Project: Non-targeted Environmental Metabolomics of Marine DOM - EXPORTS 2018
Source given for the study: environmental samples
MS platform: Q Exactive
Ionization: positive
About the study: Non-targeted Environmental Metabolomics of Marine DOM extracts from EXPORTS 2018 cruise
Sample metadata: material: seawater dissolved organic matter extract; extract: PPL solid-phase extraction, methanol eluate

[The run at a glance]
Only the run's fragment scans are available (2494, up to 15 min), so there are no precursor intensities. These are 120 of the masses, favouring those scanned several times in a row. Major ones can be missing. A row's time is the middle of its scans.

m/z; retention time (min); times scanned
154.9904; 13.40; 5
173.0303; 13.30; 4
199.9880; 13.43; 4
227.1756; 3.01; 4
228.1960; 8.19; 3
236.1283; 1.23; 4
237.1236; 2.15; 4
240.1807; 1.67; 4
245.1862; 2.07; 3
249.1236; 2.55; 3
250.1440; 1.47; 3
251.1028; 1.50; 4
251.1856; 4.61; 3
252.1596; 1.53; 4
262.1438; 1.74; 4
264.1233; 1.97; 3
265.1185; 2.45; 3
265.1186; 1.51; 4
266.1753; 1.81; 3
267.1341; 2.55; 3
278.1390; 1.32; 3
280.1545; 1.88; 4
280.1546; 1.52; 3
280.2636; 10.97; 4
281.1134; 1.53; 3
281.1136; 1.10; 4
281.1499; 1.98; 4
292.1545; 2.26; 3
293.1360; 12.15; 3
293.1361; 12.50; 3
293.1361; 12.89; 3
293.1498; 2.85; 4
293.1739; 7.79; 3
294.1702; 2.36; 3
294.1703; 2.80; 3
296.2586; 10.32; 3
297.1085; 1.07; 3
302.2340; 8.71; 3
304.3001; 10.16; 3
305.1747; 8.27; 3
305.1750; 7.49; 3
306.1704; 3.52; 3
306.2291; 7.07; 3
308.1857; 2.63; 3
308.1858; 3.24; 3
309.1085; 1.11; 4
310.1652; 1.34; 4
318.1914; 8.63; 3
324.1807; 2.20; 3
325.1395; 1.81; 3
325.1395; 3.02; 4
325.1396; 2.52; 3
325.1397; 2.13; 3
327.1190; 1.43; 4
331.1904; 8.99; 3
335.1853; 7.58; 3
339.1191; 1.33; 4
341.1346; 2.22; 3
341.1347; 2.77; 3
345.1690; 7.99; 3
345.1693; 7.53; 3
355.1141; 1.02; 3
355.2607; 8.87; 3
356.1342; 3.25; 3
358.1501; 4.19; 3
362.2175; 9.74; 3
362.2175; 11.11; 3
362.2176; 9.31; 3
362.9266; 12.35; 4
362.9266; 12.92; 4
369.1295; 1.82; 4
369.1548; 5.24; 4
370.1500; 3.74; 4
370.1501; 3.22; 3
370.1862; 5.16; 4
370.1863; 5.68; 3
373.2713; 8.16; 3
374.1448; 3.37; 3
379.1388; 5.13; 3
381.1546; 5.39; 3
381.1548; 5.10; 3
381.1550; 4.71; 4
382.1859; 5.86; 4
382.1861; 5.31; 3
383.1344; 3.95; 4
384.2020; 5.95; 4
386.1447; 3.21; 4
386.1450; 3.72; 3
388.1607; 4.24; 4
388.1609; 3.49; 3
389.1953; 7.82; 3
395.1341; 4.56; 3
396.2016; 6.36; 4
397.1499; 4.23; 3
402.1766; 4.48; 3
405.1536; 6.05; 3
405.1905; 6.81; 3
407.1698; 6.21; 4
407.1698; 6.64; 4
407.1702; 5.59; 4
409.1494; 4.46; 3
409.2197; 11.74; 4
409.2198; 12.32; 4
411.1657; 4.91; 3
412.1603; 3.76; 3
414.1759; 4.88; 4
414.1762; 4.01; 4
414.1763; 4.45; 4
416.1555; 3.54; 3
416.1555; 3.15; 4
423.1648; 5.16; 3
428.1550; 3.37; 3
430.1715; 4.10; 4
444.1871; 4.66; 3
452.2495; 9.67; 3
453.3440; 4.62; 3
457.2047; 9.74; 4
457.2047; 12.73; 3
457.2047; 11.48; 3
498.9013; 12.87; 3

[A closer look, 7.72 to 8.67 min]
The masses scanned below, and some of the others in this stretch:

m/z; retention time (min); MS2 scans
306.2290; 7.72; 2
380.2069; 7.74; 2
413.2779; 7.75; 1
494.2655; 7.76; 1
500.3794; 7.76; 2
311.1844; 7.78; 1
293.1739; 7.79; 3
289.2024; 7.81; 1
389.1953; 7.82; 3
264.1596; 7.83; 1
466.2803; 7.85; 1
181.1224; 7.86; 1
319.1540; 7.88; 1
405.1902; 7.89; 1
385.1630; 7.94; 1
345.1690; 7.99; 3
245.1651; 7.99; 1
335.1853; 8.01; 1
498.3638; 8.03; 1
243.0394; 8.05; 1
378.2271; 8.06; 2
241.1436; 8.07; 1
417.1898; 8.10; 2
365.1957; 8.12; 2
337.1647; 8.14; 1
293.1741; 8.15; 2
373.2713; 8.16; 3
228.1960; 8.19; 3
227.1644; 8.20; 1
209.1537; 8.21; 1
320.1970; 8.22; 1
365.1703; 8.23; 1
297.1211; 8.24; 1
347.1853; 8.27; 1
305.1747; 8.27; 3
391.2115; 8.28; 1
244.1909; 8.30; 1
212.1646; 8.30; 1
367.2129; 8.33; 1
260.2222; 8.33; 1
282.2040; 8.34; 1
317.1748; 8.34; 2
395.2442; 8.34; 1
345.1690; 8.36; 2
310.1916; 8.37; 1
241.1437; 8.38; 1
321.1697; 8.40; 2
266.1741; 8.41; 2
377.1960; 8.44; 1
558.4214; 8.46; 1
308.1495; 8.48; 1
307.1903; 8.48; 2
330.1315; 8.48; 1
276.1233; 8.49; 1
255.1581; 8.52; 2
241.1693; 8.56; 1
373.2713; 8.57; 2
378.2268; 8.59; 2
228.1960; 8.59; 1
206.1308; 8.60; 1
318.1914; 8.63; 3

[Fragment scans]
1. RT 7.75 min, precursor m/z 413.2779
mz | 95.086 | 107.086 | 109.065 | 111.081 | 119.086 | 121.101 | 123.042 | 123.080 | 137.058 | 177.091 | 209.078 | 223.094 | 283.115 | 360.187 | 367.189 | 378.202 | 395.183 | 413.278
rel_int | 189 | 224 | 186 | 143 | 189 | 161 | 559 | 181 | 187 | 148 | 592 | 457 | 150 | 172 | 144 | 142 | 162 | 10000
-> Tentative composition C23H38N2NaO3+. Another ion of the same compound would help confirm this. (p = 0.89).
Assigned peaks: 413.278: C23H38N2NaO3+ precursor | 177.091: C11H13O2+ | 137.058: C6H10NaO2+ | 123.042: C5H8NaO2+ | 121.101: C9H13+ | 119.086: C9H11+ | 111.081: C7H11O+ | 109.065: C7H9O+ | 107.086: C8H11+ | 95.086: C7H11+

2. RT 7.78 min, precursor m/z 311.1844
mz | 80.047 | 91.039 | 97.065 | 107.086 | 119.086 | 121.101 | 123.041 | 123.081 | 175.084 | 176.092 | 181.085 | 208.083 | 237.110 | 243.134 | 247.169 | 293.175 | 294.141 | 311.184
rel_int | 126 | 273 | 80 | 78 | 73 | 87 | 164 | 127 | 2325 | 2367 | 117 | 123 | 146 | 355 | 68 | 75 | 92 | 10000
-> Small ions: 91.039 C3H7O3+. Candidate ion formulas, none certain: C16H24N4NaO+ 0.10.

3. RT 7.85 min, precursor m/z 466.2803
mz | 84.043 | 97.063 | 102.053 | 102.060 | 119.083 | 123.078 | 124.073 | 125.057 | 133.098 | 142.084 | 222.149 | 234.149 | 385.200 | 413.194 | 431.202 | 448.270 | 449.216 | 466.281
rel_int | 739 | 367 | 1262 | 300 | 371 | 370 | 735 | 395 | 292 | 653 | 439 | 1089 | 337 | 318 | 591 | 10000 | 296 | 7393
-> Likely formula C25H39NO7 ([M+H]+, ion C25H40NO7+). A better scan would help confirm this. (p = 0.72).
Assigned peaks: 466.281: C25H40NO7+ precursor | 448.270: C25H38NO6+ | 234.149: C14H20NO2+ | 222.149: C13H20NO2+

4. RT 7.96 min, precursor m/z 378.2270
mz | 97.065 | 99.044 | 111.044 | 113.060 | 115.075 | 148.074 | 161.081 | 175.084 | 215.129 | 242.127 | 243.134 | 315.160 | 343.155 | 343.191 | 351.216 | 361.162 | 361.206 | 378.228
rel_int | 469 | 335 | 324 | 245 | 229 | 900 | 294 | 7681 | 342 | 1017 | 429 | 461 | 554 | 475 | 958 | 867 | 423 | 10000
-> Neutral losses: HCN to 351.216. Small ions: 97.065 C6H9O+.

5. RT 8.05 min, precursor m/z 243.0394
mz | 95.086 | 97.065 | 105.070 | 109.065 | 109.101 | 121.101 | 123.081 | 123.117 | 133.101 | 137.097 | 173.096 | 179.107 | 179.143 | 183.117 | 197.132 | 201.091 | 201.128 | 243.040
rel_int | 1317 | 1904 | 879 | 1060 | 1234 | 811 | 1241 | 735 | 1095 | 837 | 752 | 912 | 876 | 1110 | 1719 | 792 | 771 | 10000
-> No annotation.

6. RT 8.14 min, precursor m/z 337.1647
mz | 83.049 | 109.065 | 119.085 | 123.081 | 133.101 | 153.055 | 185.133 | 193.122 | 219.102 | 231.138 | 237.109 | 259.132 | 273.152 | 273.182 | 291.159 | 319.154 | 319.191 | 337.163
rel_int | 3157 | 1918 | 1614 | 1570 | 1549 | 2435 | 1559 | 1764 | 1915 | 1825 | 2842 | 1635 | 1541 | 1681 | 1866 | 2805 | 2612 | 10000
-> Likely formula C18H24O6 ([M+H]+, ion C18H25O6+). (p = 0.85).
Assigned peaks: 337.163: C18H25O6+ precursor | 319.154: C18H23O5+ | 291.159: C17H23O4+ | 231.138: C15H19O2+ | 219.102: C13H15O3+ | 193.122: C12H17O2+ | 185.133: C14H17+ | 153.055: C8H9O3+ | 133.101: C10H13+ | 119.085: C9H11+ | 109.065: C7H9O+ | 83.049: C5H7O+

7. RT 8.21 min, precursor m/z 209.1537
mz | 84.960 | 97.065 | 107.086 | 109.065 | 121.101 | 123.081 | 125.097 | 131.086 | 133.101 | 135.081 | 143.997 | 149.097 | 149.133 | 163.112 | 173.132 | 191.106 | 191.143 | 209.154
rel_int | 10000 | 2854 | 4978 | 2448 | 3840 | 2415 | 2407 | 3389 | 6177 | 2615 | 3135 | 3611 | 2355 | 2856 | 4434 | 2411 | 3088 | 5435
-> Composition C13H21O2+; not identified further. (p = 1.00).
Assigned peaks: 209.154: C13H21O2+ precursor | 191.143: C13H19O+ | 173.132: C13H17+ | 163.112: C11H15O+ | 149.133: C11H17+ | 149.097: C10H13O+ | 135.081: C9H11O+ | 133.101: C10H13+ | 131.086: C10H11+ | 125.097: C8H13O+ | 121.101: C9H13+ | 109.065: C7H9O+ | 107.086: C8H11+ | 97.065: C6H9O+

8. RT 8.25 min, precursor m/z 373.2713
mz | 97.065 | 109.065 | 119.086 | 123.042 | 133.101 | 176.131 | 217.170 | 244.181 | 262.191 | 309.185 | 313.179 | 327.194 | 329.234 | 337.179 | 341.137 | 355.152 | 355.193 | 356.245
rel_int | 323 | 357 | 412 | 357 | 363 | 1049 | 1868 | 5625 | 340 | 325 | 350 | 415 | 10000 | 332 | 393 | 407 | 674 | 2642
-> Neutral losses: NH3 to 356.245.

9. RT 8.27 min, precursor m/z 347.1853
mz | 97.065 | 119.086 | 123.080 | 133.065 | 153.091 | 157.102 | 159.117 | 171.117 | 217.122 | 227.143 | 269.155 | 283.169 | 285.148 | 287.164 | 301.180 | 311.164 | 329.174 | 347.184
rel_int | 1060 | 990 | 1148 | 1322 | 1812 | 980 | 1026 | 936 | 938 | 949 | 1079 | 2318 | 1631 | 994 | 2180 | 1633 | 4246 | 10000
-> Composition C20H27O5+; not identified further. (p = 1.00).
Assigned peaks: 347.184: C20H27O5+ precursor | 329.174: C20H25O4+ | 311.164: C20H23O3+ | 301.180: C19H25O3+ | 287.164: C18H23O3+ | 285.148: C18H21O3+ | 283.169: C19H23O2+ | 269.155: C18H21O2+ | 227.143: C16H19O+ | 217.122: C14H17O2+ | 171.117: C13H15+ | 159.117: C12H15+ | 157.102: C12H13+ | 153.091: C9H13O2+ | 133.065: C9H9O+ | 119.086: C9H11+ | 97.065: C6H9O+

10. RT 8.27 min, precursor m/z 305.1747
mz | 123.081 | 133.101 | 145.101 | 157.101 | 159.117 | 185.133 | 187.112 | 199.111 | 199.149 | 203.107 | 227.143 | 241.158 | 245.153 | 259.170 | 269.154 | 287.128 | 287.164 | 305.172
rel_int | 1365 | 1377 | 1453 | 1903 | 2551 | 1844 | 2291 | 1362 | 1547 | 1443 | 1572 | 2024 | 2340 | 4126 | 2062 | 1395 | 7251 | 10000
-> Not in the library, but it fragments like parthenolide (C=C1C(=O)OC2C1CCC(C)=CCCC1(C)OC21) offset by +56.0262 = +C3H4O. Formula C18H24O4, [M+H]+. The scaffold is a hypothesis.
Assigned peaks: 305.172: C18H25O4+ precursor | 287.164: C18H23O3+ | 269.154: C18H21O2+ | 259.170: C17H23O2+ | 245.153: C16H21O2+ | 241.158: C17H21O+ | 227.143: C16H19O+ | 203.107: C13H15O2+ | 187.112: C13H15O+ | 185.133: C14H17+ | 159.117: C12H15+ | 157.101: C12H13+ | 145.101: C11H13+ | 133.101: C10H13+

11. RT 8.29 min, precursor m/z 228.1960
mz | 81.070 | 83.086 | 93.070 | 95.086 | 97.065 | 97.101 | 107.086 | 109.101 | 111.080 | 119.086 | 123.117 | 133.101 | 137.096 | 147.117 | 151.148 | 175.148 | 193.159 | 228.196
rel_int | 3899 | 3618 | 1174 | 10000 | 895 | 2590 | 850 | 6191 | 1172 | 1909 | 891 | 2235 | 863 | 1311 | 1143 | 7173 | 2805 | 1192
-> Composition C13H26NO2+; not identified further. (p = 1.00). Class: Fatty Acyls.
Assigned peaks: 228.196: C13H26NO2+ precursor | 193.159: C13H21O+ | 175.148: C13H19+ | 151.148: C11H19+ | 147.117: C11H15+ | 133.101: C10H13+ | 123.117: C9H15+ | 119.086: C9H11+ | 111.080: C7H11O+ | 109.101: C8H13+ | 107.086: C8H11+ | 97.101: C7H13+ | 97.065: C6H9O+ | 95.086: C7H11+ | 93.070: C7H9+ | 83.086: C6H11+ | 81.070: C6H9+

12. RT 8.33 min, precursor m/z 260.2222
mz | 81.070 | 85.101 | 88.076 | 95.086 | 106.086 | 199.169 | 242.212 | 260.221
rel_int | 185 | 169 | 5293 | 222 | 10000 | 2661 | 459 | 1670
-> Likely N,N-bis(2-hydroxyethyl)decanamide, CCCCCCCCCC(=O)N(CCO)CCO (C14H29NO3, [M+H]+). (p = 0.77). Class: Fatty Acyls.
Structure candidates for C14H29NO3 [M+H]+, most likely first: N,N-bis(2-hydroxyethyl)decanamide, CCCCCCCCCC(=O)N(CCO)CCO, p=77% | something else, p=23%
Assigned peaks: 260.221: C14H30NO3+ precursor | 242.212: C14H28NO2+ | 199.169: C12H23O2+ | 106.086: C4H12NO2+ (*N(CCO)CCO) | 88.076: C4H10NO+

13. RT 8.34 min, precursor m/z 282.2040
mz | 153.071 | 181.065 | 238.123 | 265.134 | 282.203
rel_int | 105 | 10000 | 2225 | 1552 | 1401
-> Appears at about the same time as scan 12, and together they fit one molecule, C14H29NO3, as [M+H]+ there and [M+Na]+ here. That would make the ion C14H29NNaO3+.

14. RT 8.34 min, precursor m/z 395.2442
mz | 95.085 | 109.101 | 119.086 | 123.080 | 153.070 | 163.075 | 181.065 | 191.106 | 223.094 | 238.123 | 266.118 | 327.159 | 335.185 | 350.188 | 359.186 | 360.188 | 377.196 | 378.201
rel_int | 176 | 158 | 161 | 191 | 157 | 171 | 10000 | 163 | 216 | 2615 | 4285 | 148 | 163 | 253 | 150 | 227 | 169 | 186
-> Tentative composition C23H31N4O2+. (p = 0.53).
Assigned peaks: 266.118: C17H16NO2+ | 238.123: C16H16NO+ | 181.065: C13H9O+

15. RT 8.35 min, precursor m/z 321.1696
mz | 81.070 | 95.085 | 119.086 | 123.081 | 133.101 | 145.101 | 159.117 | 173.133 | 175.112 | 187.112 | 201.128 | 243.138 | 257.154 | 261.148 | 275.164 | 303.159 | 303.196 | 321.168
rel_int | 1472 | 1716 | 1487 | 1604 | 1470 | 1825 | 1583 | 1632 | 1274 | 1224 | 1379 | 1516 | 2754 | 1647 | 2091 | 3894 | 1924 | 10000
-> Likely formula C18H24O5 ([M+H]+, ion C18H25O5+). (p = 0.88).
Assigned peaks: 321.168: C18H25O5+ precursor | 303.159: C18H23O4+ | 275.164: C17H23O3+ | 261.148: C16H21O3+ | 257.154: C17H21O2+ | 243.138: C16H19O2+ | 201.128: C14H17O+ | 187.112: C13H15O+ | 175.112: C12H15O+ | 173.133: C13H17+ | 159.117: C12H15+ | 145.101: C11H13+ | 133.101: C10H13+ | 119.086: C9H11+ | 95.085: C7H11+ | 81.070: C6H9+

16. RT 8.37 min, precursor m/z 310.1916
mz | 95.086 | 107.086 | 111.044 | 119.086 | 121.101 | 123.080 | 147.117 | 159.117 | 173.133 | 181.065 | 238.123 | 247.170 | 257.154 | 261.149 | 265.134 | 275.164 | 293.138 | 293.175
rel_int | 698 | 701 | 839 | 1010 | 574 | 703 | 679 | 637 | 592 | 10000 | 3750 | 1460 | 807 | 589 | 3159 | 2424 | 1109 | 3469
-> Tentative composition C19H24N3O+. Another ion of the same compound would help confirm this. (p = 0.61).
Assigned peaks: 265.134: C17H17N2O+ | 238.123: C16H16NO+ | 181.065: C13H9O+ | 173.133: C13H17+ | 159.117: C12H15+ | 147.117: C11H15+ | 121.101: C9H13+ | 119.086: C9H11+ | 107.086: C8H11+ | 95.086: C7H11+

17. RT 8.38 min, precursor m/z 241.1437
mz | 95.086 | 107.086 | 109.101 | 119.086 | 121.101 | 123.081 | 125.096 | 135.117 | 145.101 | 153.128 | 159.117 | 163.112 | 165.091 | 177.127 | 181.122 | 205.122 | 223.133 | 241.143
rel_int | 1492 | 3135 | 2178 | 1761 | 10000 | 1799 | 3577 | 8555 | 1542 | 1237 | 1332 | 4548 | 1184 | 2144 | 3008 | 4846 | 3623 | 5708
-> Likely formula C13H20O4 ([M+H]+, ion C13H21O4+). (p = 0.96).
Assigned peaks: 241.143: C13H21O4+ precursor | 223.133: C13H19O3+ | 205.122: C13H17O2+ | 181.122: C11H17O2+ | 177.127: C12H17O+ | 165.091: C10H13O2+ | 163.112: C11H15O+ | 159.117: C12H15+ | 153.128: C10H17O+ | 145.101: C11H13+ | 135.117: C10H15+ | 125.096: C8H13O+ | 121.101: C9H13+ | 119.086: C9H11+ | 109.101: C8H13+ | 107.086: C8H11+ | 95.086: C7H11+

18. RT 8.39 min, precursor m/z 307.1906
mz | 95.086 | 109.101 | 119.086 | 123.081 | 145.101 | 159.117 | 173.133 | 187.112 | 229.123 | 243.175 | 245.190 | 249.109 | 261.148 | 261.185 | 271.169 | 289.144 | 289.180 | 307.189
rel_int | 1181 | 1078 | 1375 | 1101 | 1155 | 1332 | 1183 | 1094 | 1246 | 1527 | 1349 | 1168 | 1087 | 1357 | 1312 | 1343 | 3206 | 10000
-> Level 3: related to the [M+H]+ ion of parthenolide, C=C1C(=O)OC2C1CCC(C)=CCCC1(C)OC21, with +C3H6O (+58.0419 Da). So [M+H]+ of C18H26O4. The link is tentative.
Assigned peaks: 307.189: C18H27O4+ precursor | 289.180: C18H25O3+ | 271.169: C18H23O2+ | 261.185: C17H25O2+ | 261.148: C16H21O3+ | 245.190: C17H25O+ | 243.175: C17H23O+ | 229.123: C15H17O2+ | 187.112: C13H15O+ | 159.117: C12H15+ | 145.101: C11H13+ | 119.086: C9H11+ | 109.101: C8H13+ | 95.086: C7H11+

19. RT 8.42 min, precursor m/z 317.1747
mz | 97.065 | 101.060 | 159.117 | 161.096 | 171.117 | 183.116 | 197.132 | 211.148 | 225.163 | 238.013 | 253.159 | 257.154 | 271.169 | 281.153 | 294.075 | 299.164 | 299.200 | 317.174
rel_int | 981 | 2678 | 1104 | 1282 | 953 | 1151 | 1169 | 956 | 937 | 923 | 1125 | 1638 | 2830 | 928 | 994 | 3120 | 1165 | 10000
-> Composition C19H25O4+; not identified further. (p = 1.00).
Assigned peaks: 317.174: C19H25O4+ precursor | 299.164: C19H23O3+ | 281.153: C19H21O2+ | 271.169: C18H23O2+ | 257.154: C17H21O2+ | 253.159: C18H21O+ | 225.163: C17H21+ | 211.148: C16H19+ | 197.132: C15H17+ | 183.116: C14H15+ | 171.117: C13H15+ | 161.096: C11H13O+ | 159.117: C12H15+ | 101.060: C5H9O2+ | 97.065: C6H9O+

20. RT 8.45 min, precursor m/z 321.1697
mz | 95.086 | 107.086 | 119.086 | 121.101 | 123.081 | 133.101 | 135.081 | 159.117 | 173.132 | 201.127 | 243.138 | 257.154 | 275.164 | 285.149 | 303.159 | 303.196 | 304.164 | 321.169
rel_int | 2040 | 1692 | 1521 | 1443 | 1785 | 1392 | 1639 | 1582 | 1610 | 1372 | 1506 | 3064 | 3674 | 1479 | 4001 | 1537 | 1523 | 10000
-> Likely formula C18H24O5 ([M+H]+, ion C18H25O5+). (p = 0.88).
Assigned peaks: 321.169: C18H25O5+ precursor | 303.159: C18H23O4+ | 285.149: C18H21O3+ | 275.164: C17H23O3+ | 257.154: C17H21O2+ | 243.138: C16H19O2+ | 201.127: C14H17O+ | 173.132: C13H17+ | 159.117: C12H15+ | 135.081: C9H11O+ | 133.101: C10H13+ | 121.101: C9H13+ | 119.086: C9H11+ | 107.086: C8H11+ | 95.086: C7H11+

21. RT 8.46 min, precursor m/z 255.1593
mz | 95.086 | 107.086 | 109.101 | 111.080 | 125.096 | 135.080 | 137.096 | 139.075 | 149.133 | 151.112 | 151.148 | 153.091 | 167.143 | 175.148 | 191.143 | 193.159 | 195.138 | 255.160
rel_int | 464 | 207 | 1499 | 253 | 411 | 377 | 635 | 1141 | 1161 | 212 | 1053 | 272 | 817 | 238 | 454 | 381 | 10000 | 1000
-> Composition C14H23O4+; not identified further. (p = 0.99).
Assigned peaks: 255.160: C14H23O4+ precursor | 195.138: C12H19O2+ | 191.143: C13H19O+ | 167.143: C11H19O+ | 151.148: C11H19+ | 149.133: C11H17+ | 139.075: C8H11O2+ | 137.096: C9H13O+ | 125.096: C8H13O+ | 109.101: C8H13+ | 95.086: C7H11+

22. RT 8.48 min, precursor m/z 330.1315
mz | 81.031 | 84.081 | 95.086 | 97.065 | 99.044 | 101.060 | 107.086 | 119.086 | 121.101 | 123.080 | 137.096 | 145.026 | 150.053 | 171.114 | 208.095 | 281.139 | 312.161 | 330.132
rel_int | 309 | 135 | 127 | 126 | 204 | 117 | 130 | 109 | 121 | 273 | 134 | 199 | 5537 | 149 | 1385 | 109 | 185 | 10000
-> Likely formula C16H21NO5 ([M+Na]+, ion C16H21NNaO5+). (p = 0.84). Class: Carboxylic acids and derivatives. Another ion of the same compound would help confirm this.
Assigned peaks: 330.132: C16H21NNaO5+ precursor | 208.095: C9H15NNaO3+ | 150.053: C6H9NNaO2+ | 81.031: C3H6NaO+

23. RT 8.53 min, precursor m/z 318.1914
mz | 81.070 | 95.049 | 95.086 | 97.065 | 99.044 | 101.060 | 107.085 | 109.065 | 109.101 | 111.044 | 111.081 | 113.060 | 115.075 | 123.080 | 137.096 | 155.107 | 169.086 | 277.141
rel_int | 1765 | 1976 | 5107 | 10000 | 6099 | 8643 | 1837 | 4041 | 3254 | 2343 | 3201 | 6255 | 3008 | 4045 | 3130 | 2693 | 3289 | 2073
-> Likely formula C15H24O6 ([M+NH4]+, ion C15H28NO6+). (p = 0.90).
Assigned peaks: 169.086: C9H13O3+ | 155.107: C9H15O2+ | 137.096: C9H13O+ | 115.075: C6H11O2+ | 113.060: C6H9O2+ | 111.081: C7H11O+ | 111.044: C6H7O2+ | 109.101: C8H13+ | 109.065: C7H9O+ | 107.085: C8H11+ | 101.060: C5H9O2+ | 99.044: C5H7O2+ | 97.065: C6H9O+ | 95.086: C7H11+ | 95.049: C6H7O+ | 81.070: C6H9+

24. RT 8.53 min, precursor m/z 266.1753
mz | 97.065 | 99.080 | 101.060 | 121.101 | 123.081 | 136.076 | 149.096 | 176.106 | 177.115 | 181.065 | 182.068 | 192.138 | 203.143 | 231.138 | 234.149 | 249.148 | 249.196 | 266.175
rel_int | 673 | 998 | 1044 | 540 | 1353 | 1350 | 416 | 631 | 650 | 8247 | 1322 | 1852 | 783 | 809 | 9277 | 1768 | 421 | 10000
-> Composition C15H24NO3+; not identified further. (p = 1.00).
Assigned peaks: 266.175: C15H24NO3+ precursor | 249.148: C15H21O3+ | 234.149: C14H20NO2+ | 231.138: C15H19O2+ | 203.143: C14H19O+ | 192.138: C12H18NO+ | 176.106: C11H14NO+ | 149.096: C10H13O+ | 136.076: C8H10NO+ | 121.101: C9H13+ | 101.060: C5H9O2+ | 99.080: C6H11O+ | 97.065: C6H9O+

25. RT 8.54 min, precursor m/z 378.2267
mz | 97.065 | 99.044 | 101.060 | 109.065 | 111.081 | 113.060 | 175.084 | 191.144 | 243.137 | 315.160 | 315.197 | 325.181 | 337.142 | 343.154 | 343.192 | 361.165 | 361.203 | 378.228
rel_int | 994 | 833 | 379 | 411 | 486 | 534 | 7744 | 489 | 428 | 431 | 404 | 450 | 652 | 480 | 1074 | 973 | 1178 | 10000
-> Small ions: 113.060 C6H9O2+, 111.081 C7H11O+, 109.065 C7H9O+, 99.044 C5H7O2+, 97.065 C6H9O+. Candidate ion formulas, none certain: C21H32NO5+ 0.42.

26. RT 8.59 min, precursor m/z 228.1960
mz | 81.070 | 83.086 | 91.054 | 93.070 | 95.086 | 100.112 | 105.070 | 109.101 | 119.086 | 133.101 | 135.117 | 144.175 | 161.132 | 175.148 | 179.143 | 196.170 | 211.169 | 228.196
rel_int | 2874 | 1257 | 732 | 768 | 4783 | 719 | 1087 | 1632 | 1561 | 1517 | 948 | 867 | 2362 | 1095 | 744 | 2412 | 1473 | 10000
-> Likely formula C13H25NO2 ([M+H]+, ion C13H26NO2+). (p = 0.87).
Assigned peaks: 228.196: C13H26NO2+ precursor | 211.169: C13H23O2+ | 196.170: C12H22NO+ | 179.143: C12H19O+ | 175.148: C13H19+ | 161.132: C12H17+ | 144.175: C9H22N+ | 135.117: C10H15+ | 133.101: C10H13+ | 119.086: C9H11+ | 109.101: C8H13+ | 105.070: C8H9+ | 100.112: C6H14N+ | 95.086: C7H11+ | 93.070: C7H9+ | 91.054: C7H7+ | 83.086: C6H11+ | 81.070: C6H9+

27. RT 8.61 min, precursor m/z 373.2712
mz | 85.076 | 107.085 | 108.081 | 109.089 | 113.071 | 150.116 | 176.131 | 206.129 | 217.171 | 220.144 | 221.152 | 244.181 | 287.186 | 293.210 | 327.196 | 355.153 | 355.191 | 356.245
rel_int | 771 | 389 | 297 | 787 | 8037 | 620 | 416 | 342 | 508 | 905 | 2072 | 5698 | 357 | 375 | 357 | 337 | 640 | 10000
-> Neutral losses: NH3 to 356.245. Candidate ion formulas, none certain: C20H33N6O+ 0.75. Top candidate: [M+H]+ of C20H32N6O. If C20H33N6O+: peaks explained: 356.245 C20H30N5O+, 244.181 C15H22N3+, 220.144 C12H18N3O+, 217.171 C14H21N2+, 113.071 C5H9N2O+, 85.076 C4H9N2+.

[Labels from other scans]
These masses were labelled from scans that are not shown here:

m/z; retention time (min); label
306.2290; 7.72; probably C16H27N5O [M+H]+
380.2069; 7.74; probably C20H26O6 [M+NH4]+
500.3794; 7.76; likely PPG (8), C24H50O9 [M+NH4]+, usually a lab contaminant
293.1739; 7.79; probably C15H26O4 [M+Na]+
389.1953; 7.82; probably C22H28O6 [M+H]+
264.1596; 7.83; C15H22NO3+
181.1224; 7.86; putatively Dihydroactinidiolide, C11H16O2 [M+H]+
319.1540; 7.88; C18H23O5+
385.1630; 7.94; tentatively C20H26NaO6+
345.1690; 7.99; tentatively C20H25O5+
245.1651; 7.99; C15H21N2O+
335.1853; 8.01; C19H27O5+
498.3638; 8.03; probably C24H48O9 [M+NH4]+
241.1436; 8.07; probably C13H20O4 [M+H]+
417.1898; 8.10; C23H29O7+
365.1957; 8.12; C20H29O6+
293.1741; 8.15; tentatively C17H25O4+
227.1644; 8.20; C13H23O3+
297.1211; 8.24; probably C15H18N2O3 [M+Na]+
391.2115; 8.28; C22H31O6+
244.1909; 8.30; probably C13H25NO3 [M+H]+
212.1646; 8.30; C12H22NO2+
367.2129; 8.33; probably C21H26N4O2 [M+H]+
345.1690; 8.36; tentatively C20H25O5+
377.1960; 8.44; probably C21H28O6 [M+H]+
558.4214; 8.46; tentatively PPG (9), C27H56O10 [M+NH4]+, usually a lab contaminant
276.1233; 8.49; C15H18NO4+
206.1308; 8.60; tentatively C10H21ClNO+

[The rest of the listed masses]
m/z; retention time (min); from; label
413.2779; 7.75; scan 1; tentatively C23H38N2NaO3+
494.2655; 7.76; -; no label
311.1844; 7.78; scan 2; no label
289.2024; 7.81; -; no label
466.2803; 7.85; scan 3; probably C25H39NO7 [M+H]+
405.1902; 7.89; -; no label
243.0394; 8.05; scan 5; no label
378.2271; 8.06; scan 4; no label
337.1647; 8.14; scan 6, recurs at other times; probably C18H24O6 [M+H]+ (perhaps background, or a peak's tail)
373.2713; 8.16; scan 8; no label
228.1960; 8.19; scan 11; C13H26NO2+
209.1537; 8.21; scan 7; C13H21O2+
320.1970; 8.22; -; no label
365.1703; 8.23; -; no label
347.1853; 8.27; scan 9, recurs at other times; C20H27O5+ (perhaps background, or a peak's tail)
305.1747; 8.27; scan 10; probably C18H24O4 [M+H]+
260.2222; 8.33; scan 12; likely N,N-bis(2-hydroxyethyl)decanamide, C14H29NO3 [M+H]+, usually a lab contaminant
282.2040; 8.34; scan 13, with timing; probably [M+Na]+ of the molecule that gives 260.2222 (likely N,N-bis(2-hydroxyethyl)decanamide), usually a lab contaminant
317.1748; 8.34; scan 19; C19H25O4+
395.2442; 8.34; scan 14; tentatively C23H31N4O2+
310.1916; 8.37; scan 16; tentatively C19H24N3O+
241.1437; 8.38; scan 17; probably C13H20O4 [M+H]+
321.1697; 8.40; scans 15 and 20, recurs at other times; probably C18H24O5 [M+H]+ (perhaps background, or a peak's tail)
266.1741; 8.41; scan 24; C15H24NO3+
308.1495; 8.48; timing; probably [M+H]+ of the molecule that gives 330.1315 (C16H21NO5)
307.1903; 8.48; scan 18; probably C18H26O4 [M+H]+
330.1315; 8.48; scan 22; probably C16H21NO5 [M+Na]+
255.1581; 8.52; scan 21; C14H23O4+
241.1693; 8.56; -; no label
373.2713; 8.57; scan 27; no label
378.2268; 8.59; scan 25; no label
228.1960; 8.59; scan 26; probably C13H25NO2 [M+H]+
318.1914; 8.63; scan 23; probably C15H24O6 [M+NH4]+

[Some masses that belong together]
- At 8.33 min, 2 masses probably come from one molecule, likely N,N-bis(2-hydroxyethyl)decanamide (C14H29NO3), usually a lab contaminant: 260.2222 [M+H]+ and 282.2040 [M+Na]+.
- At 8.48 min, 2 masses probably come from one molecule, C16H21NO5: 330.1315 [M+Na]+ and 308.1495 [M+H]+.